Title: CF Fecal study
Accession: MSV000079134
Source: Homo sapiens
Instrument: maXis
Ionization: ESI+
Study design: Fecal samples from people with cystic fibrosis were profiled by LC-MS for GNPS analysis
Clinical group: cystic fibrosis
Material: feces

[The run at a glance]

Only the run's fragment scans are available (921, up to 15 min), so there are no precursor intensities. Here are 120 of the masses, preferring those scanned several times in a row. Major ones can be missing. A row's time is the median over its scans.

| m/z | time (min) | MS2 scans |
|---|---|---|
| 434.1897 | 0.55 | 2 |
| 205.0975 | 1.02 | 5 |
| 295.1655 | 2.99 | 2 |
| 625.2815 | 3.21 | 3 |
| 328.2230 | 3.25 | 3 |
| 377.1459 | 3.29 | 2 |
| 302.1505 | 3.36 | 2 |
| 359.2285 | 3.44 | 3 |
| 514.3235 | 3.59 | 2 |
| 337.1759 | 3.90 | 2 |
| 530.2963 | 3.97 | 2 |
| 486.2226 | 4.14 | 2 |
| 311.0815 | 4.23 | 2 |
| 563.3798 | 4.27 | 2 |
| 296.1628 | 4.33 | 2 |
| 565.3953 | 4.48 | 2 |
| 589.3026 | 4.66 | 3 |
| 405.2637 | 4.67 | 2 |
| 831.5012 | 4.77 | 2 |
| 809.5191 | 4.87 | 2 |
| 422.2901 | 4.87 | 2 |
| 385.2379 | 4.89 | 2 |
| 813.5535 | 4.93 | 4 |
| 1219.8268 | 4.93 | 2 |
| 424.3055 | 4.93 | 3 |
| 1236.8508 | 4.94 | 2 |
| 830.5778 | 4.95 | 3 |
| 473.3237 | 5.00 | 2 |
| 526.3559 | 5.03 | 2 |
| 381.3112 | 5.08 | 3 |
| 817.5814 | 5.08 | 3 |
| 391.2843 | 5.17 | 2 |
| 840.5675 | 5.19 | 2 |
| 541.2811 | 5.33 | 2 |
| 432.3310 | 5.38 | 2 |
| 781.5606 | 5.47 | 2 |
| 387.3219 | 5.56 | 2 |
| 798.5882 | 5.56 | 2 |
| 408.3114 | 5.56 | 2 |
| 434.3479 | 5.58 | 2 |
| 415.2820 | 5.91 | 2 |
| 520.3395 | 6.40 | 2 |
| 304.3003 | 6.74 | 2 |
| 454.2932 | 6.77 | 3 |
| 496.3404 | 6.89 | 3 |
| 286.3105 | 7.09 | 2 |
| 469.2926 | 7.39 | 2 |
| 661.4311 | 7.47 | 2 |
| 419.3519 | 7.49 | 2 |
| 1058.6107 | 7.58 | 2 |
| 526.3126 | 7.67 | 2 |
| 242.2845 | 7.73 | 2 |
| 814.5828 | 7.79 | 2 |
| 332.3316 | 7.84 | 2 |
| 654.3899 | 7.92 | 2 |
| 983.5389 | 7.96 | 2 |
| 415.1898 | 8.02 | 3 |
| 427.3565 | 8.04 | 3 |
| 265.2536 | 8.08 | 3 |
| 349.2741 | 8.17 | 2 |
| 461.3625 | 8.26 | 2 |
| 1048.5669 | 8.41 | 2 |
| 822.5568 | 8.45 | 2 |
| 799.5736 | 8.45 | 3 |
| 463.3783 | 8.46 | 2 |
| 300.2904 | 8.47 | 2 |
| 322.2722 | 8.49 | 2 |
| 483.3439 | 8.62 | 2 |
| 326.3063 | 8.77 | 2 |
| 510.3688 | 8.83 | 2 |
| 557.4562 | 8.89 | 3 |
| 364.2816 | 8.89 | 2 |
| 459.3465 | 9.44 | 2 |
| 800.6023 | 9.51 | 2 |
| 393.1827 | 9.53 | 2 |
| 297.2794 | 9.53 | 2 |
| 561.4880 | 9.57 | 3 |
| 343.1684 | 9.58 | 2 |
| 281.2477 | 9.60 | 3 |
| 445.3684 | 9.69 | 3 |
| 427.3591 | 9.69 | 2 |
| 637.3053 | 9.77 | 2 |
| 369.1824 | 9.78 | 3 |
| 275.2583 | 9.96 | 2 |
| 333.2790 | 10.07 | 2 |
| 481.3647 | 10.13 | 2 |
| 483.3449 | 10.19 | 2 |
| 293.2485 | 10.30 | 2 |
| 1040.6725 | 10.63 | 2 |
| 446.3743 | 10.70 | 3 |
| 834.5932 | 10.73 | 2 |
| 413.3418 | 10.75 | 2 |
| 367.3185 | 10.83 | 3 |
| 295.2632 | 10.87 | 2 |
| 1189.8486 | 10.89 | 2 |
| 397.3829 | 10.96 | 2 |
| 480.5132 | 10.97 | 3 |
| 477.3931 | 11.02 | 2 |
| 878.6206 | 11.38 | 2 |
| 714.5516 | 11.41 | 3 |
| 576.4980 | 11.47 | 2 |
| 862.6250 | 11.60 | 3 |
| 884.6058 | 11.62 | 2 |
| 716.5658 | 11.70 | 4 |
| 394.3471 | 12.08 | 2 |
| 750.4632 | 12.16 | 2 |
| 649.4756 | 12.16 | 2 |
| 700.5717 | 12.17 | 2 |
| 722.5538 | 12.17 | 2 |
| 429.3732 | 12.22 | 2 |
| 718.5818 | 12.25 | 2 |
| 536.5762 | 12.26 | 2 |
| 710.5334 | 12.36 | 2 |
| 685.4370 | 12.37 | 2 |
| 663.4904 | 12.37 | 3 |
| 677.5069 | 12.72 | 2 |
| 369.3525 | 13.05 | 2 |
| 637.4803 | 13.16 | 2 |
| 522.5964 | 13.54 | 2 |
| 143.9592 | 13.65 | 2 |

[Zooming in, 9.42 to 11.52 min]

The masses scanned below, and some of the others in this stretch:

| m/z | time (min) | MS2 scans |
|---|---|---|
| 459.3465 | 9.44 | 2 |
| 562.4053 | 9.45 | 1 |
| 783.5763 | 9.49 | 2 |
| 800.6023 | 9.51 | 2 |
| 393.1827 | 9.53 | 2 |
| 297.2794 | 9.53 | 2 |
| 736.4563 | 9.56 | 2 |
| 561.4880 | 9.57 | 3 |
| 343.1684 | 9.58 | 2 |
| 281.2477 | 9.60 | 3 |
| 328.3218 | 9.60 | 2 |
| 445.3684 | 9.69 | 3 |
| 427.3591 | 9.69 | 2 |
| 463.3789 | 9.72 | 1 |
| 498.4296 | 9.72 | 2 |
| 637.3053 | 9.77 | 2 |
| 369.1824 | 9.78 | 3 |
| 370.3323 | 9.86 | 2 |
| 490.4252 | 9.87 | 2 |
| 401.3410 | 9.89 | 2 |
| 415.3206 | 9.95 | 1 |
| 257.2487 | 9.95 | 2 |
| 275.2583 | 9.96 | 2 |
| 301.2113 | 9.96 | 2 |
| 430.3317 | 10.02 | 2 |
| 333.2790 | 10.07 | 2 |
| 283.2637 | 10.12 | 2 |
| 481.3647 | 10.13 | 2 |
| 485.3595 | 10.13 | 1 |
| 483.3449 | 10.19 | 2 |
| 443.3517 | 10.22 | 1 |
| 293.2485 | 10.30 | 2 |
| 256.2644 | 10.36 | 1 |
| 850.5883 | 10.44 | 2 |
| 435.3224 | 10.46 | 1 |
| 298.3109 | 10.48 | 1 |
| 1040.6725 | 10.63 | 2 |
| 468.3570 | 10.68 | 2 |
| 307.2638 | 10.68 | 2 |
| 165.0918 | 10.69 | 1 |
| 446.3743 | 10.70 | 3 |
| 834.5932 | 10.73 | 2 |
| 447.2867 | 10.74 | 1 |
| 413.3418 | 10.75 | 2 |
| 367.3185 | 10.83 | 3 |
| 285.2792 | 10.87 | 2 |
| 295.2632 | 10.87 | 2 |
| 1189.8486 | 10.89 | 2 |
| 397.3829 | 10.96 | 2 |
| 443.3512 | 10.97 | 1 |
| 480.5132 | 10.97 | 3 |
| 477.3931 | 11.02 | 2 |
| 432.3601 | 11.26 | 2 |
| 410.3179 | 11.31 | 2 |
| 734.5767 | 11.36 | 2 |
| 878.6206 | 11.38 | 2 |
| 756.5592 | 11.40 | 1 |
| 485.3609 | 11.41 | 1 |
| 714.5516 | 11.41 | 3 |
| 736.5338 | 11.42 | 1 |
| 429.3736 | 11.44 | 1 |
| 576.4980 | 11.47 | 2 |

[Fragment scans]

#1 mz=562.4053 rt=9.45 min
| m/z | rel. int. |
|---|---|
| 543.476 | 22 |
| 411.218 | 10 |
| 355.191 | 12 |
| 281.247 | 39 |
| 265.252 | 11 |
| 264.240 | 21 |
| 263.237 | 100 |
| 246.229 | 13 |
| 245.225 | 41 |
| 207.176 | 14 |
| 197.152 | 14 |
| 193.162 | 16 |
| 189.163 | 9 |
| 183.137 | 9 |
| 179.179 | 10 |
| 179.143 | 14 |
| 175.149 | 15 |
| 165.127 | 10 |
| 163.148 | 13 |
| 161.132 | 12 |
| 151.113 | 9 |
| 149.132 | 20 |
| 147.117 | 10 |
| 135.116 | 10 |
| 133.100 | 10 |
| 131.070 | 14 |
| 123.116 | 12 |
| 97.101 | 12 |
Small ions: 163.148 C12H19+, 161.132 C12H17+, 149.132 C11H17+, 147.117 C11H15+, 135.116 C10H15+, 123.116 C9H15+, 97.101 C7H13+. Candidate ion formulas, none certain: C28H56N3O8+, score 0.15. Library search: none.

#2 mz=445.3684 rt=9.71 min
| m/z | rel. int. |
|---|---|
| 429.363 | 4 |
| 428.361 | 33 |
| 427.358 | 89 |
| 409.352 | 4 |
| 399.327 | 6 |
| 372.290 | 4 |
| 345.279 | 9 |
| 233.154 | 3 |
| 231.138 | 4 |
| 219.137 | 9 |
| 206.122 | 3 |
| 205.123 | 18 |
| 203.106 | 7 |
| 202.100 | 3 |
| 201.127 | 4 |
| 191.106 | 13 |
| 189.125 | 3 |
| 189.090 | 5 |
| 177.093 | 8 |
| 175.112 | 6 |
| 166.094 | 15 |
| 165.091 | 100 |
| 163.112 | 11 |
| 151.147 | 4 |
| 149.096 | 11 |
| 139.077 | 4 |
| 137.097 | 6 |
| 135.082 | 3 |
C29H49O3+; most likely C29H48O3 as [M+H]+. No structure assigned. Estimated probability 0.83. Likely class: Prenol lipids.
Chance of each structure for C29H48O3 [M+H]+:
- Cc1c(C)c2c(c(C)c1O)CC(=O)C(C)(CCCC(C)CCCC(C)CCCC(C)C)O2 0.04
- Cc1c(C)c2c(c(C)c1O)CCC(C)(CCCC(C)CCCC(C)CCCC(C)C=O)O2 (in silico) 0.03
- Cc1c(C)c2c(c(C)c1O)CCC(C)(CCCC(C)CCCC(C)CCCC1(C)CO1)O2 (in silico) 0.03
- something else 0.90
Peak assignments:
- 427.358 C29H47O2+
- 399.327 C27H43O2+
- 345.279 C23H37O2+
- 219.137 C14H19O2+
- 205.123 C13H17O2+
- 191.106 C12H15O2+
- 189.090 C12H13O2+
- 175.112 C12H15O+
- 165.091 C10H13O2+
- 163.112 C11H15O+
- 149.096 C10H13O+

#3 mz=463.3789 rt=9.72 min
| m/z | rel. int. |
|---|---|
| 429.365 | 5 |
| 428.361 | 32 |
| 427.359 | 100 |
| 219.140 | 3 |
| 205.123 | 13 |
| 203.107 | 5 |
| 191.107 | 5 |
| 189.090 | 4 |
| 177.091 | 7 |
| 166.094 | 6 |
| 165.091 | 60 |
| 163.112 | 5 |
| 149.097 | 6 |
[M+H]+ of C29H50O4; a weak lead is Cc1c(C)c2c(c(C)c1O)CCC(C)(CCCC(C)CCCC(C)(O)CCCC(C)(C)O)O2 or something close to it. Estimated probability 0.51. Likely class: Prenol lipids.
Chance of each structure for C29H50O4 [M+H]+:
- Cc1c(C)c2c(c(C)c1O)CCC(C)(CCCC(C)CCCC(C)(O)CCCC(C)(C)O)O2 0.37
- CC1=C(C)C(=O)C(CCC(C)(O)CCCC(C)CCCC(C)CCCC(C)(C)O)=C(C)C1=O 0.10
- Cc1c(C)c2c(c(C)c1O)CCC(C)(CCCC(C)CC(O)CC(C)CCCC(C)(C)O)O2 0.09
- Cc1c(C)c2c(c(C)c1O)CC(O)C(C)(CCCC(C)CCCC(C)CCCC(C)CO)O2 (in silico) 0.04
- something else 0.40
Peak assignments:
- 427.359 C29H47O2+
- 205.123 C13H17O2+
- 203.107 C13H15O2+
- 191.107 C12H15O2+
- 177.091 C11H13O2+
- 165.091 C10H13O2+
- 163.112 C11H15O+
- 149.097 C10H13O+

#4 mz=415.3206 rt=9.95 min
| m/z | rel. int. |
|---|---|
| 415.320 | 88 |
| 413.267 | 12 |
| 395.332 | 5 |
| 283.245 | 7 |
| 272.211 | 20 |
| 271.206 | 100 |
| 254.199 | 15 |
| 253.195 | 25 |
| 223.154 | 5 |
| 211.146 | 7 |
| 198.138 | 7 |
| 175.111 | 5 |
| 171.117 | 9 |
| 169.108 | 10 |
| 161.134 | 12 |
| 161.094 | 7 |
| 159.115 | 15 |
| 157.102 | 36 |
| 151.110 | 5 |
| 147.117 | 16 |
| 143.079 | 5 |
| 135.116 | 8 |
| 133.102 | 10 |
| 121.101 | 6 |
[M+H]+ of C27H42O3; probably diosgenin, CC1CCC2(OC1)OC1CC3C4CC=C5CC(O)CCC5(C)C4CCC3(C)C1C2C or a near isomer. A better scan would help confirm this. Estimated probability 0.79.
Chance of each structure for C27H42O3 [M+H]+:
- diosgenin, CC1CCC2(OC1)OC1CC3C4CC=C5CC(O)CCC5(C)C4CCC3(C)C1C2C 0.32
- CC1CCC2(OC1)OC1CC3C4CC(O)C5CC=CCC5(C)C4CCC3(C)C1C2C 0.07
- Pseudodiosgenin, CC1=C(CCC(C)CO)OC2CC3C4CC=C5CC(O)CCC5(C)C4CCC3(C)C12 0.06
- CC1CCC2(OC1)OC1CC3C4CC=C5CC(O)CCC5(C)C4CCC3C1(C)C2C 0.06
- something else 0.49
Peak assignments:
- 415.320 C27H43O3+ (precursor)
- 271.206 C19H27O+
- 253.195 C19H25+
- 175.111 C12H15O+
- 171.117 C13H15+
- 157.102 C12H13+
- 147.117 C11H15+
- 133.102 C10H13+
- 121.101 C9H13+

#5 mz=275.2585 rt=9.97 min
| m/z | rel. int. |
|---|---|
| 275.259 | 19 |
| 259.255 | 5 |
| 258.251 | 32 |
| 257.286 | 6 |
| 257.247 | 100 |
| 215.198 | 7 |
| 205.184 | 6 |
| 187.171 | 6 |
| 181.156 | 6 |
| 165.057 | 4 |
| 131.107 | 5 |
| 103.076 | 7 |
The ion is C16H35O3+. A better scan would help confirm this. Estimated probability 0.91.
Peak assignments:
- 275.259 C16H35O3+ (precursor)
- 257.247 C16H33O2+
- 131.107 C7H15O2+
- 103.076 C5H11O2+

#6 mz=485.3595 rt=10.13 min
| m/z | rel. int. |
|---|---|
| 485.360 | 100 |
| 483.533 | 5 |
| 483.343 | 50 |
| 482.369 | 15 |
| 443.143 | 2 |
Best ion formula, uncertain: C29H50NaO4+.

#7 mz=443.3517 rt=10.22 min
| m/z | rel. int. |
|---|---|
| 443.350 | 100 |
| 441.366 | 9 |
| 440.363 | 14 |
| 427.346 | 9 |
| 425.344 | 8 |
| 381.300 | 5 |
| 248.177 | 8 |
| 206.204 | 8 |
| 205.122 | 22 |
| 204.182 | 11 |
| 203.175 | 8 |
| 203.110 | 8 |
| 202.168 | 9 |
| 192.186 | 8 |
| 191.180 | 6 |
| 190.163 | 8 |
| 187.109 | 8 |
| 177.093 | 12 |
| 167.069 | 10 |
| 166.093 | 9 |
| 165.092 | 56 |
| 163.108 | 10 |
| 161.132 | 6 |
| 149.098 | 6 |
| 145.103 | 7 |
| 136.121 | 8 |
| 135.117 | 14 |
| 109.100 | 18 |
The ion is C29H47O3+.

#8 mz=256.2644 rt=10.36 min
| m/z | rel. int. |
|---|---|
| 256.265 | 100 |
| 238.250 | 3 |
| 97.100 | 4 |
Best ion formula, uncertain: C16H34NO+. A better scan would help confirm this.

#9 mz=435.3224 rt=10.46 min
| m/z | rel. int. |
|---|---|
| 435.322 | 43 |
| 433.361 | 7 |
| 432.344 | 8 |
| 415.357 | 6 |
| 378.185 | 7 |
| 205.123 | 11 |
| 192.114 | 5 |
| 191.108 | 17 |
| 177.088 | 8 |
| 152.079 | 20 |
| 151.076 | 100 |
Candidate ion formulas, none certain: C25H43N2O4+, score 0.40. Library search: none.

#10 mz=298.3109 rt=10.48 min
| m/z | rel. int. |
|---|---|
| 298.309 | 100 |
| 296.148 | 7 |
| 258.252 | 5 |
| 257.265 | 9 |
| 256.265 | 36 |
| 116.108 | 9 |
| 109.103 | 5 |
C19H40NO+; most likely C19H39NO as [M+H]+. No structure assigned. A better scan would help confirm this. Estimated probability 0.81.
Peak assignments:
- 298.309 C19H40NO+ (precursor)
- 256.265 C16H34NO+
- 116.108 C6H14NO+

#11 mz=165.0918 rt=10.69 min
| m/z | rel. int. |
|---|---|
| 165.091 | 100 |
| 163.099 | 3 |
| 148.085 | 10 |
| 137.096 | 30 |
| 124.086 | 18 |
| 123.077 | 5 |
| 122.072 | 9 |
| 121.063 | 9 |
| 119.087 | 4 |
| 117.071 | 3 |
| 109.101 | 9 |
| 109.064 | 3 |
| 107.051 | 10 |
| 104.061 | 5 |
C10H13O2+; most likely C10H12O2 as [M+H]+. No structure assigned. Estimated probability 0.89.
Peak assignments:
- 165.091 C10H13O2+ (precursor)
- 137.096 C9H13O+
- 122.072 C8H10O+•
- 119.087 C9H11+
- 117.071 C9H9+
- 109.101 C8H13+
- 109.064 C7H9O+
- 104.061 C8H8+•

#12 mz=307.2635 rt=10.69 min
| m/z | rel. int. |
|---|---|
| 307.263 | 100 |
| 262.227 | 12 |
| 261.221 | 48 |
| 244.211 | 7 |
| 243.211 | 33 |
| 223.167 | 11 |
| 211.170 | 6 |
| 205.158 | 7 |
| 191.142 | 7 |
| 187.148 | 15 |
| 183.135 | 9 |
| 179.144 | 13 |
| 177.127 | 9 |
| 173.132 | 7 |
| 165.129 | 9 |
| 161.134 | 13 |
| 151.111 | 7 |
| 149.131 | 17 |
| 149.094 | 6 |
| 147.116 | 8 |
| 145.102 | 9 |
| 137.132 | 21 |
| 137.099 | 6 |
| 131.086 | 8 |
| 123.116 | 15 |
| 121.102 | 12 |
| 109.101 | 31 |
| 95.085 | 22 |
Tentatively the lipid FA 18:3 ethyl ester (C20H34O2, [M+H]+). Estimated probability 0.58.
Peak assignments:
- 307.263 C20H35O2+ (precursor)
- 261.221 C18H29O+
- 243.211 C18H27+
- 211.170 C13H23O2+
- 191.142 C13H19O+
- 179.144 C12H19O+
- 177.127 C12H17O+
- 151.111 C10H15O+
- 145.102 C11H13+
- 137.132 C10H17+
- 131.086 C10H11+
- 123.116 C9H15+
- 109.101 C8H13+
- 95.085 C7H11+

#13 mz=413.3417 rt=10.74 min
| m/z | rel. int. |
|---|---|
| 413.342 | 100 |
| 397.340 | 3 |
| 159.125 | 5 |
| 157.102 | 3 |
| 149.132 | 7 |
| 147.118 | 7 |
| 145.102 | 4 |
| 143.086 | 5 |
C28H45O2+; most likely C28H44O2 as [M+H]+. No structure assigned. Estimated probability 0.88. Likely class: Steroids and steroid derivatives.
Chance of each structure:
- 1alpha-hydroxyvitamin D2, C=C1C(=CC=C2CCCC3(C)C2CCC3C(C)C=CC(C)C(C)C)CC(O)CC1O as [M+H]+ 0.46
- 1alpha,25-Dihydroxy-2Z-ethylidene-19-norvitamin D3, CC=C1C(O)CC(=CC=C2CCCC3(C)C2CCC3C(C)CCCC(C)(C)O)CC1O as [M+H-H2O]+ 0.07
- something else 0.47
Peak assignments:
- 413.342 C28H45O2+ (precursor)
- 157.102 C12H13+
- 149.132 C11H17+
- 147.118 C11H15+
- 145.102 C11H13+
- 143.086 C11H11+

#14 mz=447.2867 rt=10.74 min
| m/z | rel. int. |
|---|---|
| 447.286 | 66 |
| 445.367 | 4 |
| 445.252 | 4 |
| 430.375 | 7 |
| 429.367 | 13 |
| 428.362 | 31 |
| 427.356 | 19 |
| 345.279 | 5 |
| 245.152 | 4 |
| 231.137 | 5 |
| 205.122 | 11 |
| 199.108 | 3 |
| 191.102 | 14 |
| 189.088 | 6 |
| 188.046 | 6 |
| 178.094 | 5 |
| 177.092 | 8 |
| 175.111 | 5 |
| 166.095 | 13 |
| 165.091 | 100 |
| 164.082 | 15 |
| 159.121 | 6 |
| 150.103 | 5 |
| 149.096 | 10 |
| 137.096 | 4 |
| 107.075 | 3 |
Best ion formula, uncertain: C28H40NaO3+. Estimated probability 0.71.
Peak assignments:
- 447.286 C28H40NaO3+ (precursor)
- 245.152 C14H22NaO2+
- 231.137 C13H20NaO2+
- 205.122 C13H17O2+
- 189.088 C10H14NaO2+
- 177.092 C11H13O2+
- 175.111 C12H15O+
- 165.091 C10H13O2+
- 149.096 C10H13O+

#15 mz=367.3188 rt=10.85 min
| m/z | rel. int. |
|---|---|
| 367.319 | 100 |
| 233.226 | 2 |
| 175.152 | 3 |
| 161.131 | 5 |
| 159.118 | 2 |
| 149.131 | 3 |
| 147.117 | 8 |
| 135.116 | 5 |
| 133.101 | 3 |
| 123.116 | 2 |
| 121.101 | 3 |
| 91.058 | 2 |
Best ion formula, uncertain: C21H44NaO3+. A better scan would help confirm this.

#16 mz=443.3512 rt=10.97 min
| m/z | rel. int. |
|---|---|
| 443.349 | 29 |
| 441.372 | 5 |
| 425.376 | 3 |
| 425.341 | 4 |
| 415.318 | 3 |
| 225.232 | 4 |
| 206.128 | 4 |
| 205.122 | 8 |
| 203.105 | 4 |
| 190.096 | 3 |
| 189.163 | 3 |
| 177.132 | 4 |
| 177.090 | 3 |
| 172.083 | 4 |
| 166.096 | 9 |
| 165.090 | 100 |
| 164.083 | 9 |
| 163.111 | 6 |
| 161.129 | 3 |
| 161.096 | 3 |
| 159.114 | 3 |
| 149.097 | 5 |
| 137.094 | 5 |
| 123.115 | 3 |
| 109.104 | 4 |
The ion is C29H47O3+. Estimated probability 0.96. Likely class: Prenol lipids. A better scan would help confirm this.
Chance of each structure for C29H46O3 [M+H]+:
- CC(C)=CCCC(C)=CCCC(C)=CCCC(C)(O)CCc1c(C)c(O)c(C)c(C)c1O 0.13
- CC(C)=CCCC(C)=CCCC(C)=CCCC(C)(O)CCc1c(C)c(C)c(O)c(O)c1C 0.12
- CCC(C)=CCCC(C)=CCCC(C)=CCC(C)(O)CCc1c(C)c(O)c(C)c(C)c1O 0.04
- something else 0.71
Peak assignments:
- 443.349 C29H47O3+ (precursor)
- 425.341 C29H45O2+
- 205.122 C13H17O2+
- 165.090 C10H13O2+
- 149.097 C10H13O+

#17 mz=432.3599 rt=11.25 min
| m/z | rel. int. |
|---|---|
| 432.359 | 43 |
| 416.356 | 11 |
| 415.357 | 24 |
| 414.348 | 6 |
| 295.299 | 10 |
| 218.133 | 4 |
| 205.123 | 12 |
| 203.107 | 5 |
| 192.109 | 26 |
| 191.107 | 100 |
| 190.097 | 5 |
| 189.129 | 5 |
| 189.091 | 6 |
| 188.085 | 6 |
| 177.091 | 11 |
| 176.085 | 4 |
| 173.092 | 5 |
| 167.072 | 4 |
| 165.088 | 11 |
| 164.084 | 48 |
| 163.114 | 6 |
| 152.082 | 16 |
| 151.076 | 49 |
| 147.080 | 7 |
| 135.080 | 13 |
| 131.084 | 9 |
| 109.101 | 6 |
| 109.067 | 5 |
Small ions: 109.101 C8H13+. Candidate ion formulas, none certain: C24H51NO3P+, score 0.21. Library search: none.

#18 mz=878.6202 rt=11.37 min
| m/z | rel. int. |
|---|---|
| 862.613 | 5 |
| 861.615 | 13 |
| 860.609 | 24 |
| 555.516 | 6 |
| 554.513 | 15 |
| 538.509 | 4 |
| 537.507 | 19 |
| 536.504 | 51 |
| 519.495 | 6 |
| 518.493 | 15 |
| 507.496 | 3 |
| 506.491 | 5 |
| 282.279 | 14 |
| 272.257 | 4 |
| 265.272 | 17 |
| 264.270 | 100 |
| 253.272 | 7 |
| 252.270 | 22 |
Tentatively the lipid Hex2Cer 34:1;O3 (C46H87NO14, [M+H]+). Estimated probability 0.89.
Peak assignments:
- 861.615 C46H87NO13+•
- 860.609 C46H86NO13+
- 554.513 C34H68NO4+
- 536.504 C34H66NO3+
- 518.493 C34H64NO2+
- 506.491 C33H64NO2+
- 282.279 C18H36NO+
- 272.257 C16H34NO2+
- 264.270 C18H34N+
- 252.270 C17H34N+

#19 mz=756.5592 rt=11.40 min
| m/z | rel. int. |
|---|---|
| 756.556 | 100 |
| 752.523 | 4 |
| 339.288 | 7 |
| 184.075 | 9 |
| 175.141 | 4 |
Tentatively the lipid PC 34:3 (C42H78NO8P, [M+H]+). A better scan would help confirm this. Estimated probability 0.55.
Peak assignments:
- 756.556 C42H79NO8P+ (precursor)
- 339.288 C21H39O3+
- 184.075 C12H10NO+

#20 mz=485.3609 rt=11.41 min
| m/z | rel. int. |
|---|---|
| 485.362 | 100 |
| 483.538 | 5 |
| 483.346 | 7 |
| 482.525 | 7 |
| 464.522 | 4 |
Best ion formula, uncertain: C29H50NaO4+. This ion alone may not settle the call.

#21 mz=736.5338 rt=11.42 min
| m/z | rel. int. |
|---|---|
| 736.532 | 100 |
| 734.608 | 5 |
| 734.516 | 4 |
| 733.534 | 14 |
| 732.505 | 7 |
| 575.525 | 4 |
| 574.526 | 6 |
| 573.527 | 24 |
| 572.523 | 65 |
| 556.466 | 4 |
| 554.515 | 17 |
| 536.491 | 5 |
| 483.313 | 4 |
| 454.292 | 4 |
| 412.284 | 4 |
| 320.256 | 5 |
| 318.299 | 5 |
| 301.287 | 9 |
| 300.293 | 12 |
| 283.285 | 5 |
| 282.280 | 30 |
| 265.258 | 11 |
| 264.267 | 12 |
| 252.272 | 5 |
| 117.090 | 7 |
Best ion formula, uncertain: C40H75NNaO9+. Estimated probability 0.71.
Peak assignments:
- 736.532 C40H75NNaO9+ (precursor)
- 575.525 C34H71O6+
- 572.523 C34H70NO5+
- 554.515 C34H68NO4+
- 320.256 C18H35NNaO2+
- 318.299 C18H40NO3+
- 282.280 C18H36NO+
- 264.267 C16H35NNa+
- 117.090 C6H13O2+

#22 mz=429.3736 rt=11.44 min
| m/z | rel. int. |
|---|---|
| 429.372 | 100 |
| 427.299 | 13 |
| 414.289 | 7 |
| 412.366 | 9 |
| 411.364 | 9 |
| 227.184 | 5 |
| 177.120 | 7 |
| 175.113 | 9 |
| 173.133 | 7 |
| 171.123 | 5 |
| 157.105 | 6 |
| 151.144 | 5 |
Best ion formula, uncertain: C29H49O2+.

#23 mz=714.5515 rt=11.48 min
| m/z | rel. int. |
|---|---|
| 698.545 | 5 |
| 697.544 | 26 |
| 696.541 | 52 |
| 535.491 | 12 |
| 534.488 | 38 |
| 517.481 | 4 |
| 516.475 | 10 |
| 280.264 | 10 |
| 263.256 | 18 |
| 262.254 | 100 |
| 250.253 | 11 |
Tentatively the lipid HexCer 34:2;O3 (C40H75NO9, [M+H]+). Estimated probability 0.61.
Peak assignments:
- 696.541 C40H74NO8+
- 534.488 C34H64NO3+
- 280.264 C18H34NO+
- 262.254 C18H32N+
- 250.253 C17H32N+

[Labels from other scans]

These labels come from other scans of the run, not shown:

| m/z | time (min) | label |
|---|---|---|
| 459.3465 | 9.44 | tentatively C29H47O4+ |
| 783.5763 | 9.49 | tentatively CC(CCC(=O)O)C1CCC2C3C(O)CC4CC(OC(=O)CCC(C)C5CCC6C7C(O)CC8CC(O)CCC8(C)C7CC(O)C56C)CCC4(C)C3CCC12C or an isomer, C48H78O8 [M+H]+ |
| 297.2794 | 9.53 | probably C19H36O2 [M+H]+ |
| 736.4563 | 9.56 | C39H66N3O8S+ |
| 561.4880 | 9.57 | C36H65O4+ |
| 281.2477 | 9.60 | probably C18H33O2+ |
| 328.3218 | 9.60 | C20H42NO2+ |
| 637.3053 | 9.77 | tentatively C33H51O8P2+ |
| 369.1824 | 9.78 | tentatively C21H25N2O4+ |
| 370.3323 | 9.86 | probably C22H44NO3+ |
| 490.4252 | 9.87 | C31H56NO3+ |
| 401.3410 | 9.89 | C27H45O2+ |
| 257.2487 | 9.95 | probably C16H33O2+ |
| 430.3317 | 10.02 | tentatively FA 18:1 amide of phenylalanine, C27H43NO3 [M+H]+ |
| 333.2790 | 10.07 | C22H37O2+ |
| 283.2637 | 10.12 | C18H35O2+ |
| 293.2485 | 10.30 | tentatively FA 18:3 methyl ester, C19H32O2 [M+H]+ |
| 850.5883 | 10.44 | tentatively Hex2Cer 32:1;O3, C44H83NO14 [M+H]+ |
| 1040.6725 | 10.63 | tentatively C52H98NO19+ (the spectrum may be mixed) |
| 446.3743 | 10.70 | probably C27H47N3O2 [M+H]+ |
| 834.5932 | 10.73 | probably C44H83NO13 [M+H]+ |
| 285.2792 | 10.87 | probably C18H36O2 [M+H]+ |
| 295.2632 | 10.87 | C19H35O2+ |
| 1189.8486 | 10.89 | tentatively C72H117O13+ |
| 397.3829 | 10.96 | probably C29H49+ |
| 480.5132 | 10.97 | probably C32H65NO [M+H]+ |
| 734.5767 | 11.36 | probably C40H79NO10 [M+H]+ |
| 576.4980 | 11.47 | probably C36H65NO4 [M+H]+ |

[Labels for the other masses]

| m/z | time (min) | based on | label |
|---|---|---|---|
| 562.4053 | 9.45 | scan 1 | unassigned |
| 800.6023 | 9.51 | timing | probably [M+NH4]+ of the molecule that gives 783.5763 (C48H78O8) |
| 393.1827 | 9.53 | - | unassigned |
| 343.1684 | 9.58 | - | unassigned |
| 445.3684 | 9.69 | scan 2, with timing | probably [M+H-H2O]+ of the molecule that gives 463.3789 (C29H50O4) |
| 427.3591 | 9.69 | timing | probably [M+H-2H2O]+ of the molecule that gives 463.3789 (C29H50O4) |
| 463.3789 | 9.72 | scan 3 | tentatively Cc1c(C)c2c(c(C)c1O)CCC(C)(CCCC(C)CCCC(C)(O)CCCC(C)(C)O)O2 or an isomer, C29H50O4 [M+H]+ |
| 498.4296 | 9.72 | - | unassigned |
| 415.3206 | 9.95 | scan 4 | likely diosgenin or an isomer, C27H42O3 [M+H]+ |
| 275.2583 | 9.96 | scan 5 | probably C16H35O3+ |
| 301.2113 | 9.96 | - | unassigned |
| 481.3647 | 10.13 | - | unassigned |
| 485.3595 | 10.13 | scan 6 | tentatively C29H50NaO4+ |
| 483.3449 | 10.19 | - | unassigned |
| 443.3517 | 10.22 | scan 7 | probably C29H47O3+ |
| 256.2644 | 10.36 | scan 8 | tentatively C16H34NO+ |
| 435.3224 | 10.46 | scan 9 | unassigned |
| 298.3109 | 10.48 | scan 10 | probably C19H39NO [M+H]+ |
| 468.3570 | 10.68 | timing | probably [M+Na]+ of the molecule that gives 446.3743 (C27H47N3O2) |
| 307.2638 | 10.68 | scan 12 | tentatively FA 18:3 ethyl ester, C20H34O2 [M+H]+ |
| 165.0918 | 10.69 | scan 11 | probably C10H12O2 [M+H]+ |
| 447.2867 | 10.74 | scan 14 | tentatively C28H40NaO3+ |
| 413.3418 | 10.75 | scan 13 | probably C28H44O2 [M+H]+ |
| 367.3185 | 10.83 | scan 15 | tentatively C21H44NaO3+ |
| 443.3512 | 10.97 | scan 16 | probably C29H47O3+ |
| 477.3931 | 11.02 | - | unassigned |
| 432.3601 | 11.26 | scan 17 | unassigned |
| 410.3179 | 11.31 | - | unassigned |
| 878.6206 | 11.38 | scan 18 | tentatively Hex2Cer 34:1;O3, C46H87NO14 [M+H]+ |
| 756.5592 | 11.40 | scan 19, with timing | tentatively PC 34:3, C42H78NO8P [M+H]+, though it may just be [M+Na]+ of the molecule that gives 734.5767 (C40H79NO10) |
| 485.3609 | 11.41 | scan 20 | tentatively C29H50NaO4+ |
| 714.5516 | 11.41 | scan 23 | tentatively HexCer 34:2;O3, C40H75NO9 [M+H]+ |
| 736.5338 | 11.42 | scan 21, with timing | probably [M+Na]+ of the molecule that gives 714.5516 (tentatively HexCer 34:2;O3) |
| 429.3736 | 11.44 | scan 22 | tentatively C29H49O2+ |

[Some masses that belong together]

- At 9.49 min, 2 masses probably come from one molecule, tentatively CC(CCC(=O)O)C1CCC2C3C(O)CC4CC(OC(=O)CCC(C)C5CCC6C7C(O)CC8CC(O)CCC8(C)C7CC(O)C56C)CCC4(C)C3CCC12C or an isomer (C48H78O8): 783.5763 [M+H]+ and 800.6023 [M+NH4]+.
- At 9.72 min, 3 masses probably come from one molecule, tentatively Cc1c(C)c2c(c(C)c1O)CCC(C)(CCCC(C)CCCC(C)(O)CCCC(C)(C)O)O2 or an isomer (C29H50O4): 463.3789 [M+H]+, 445.3684 [M+H-H2O]+ and 427.3591 [M+H-2H2O]+.
- At 10.70 min, 2 masses probably come from one molecule, C27H47N3O2: 446.3743 [M+H]+ and 468.3570 [M+Na]+.
- At 11.41 min, 2 masses probably come from one molecule, tentatively HexCer 34:2;O3 (C40H75NO9): 714.5516 [M+H]+ and 736.5338 [M+Na]+.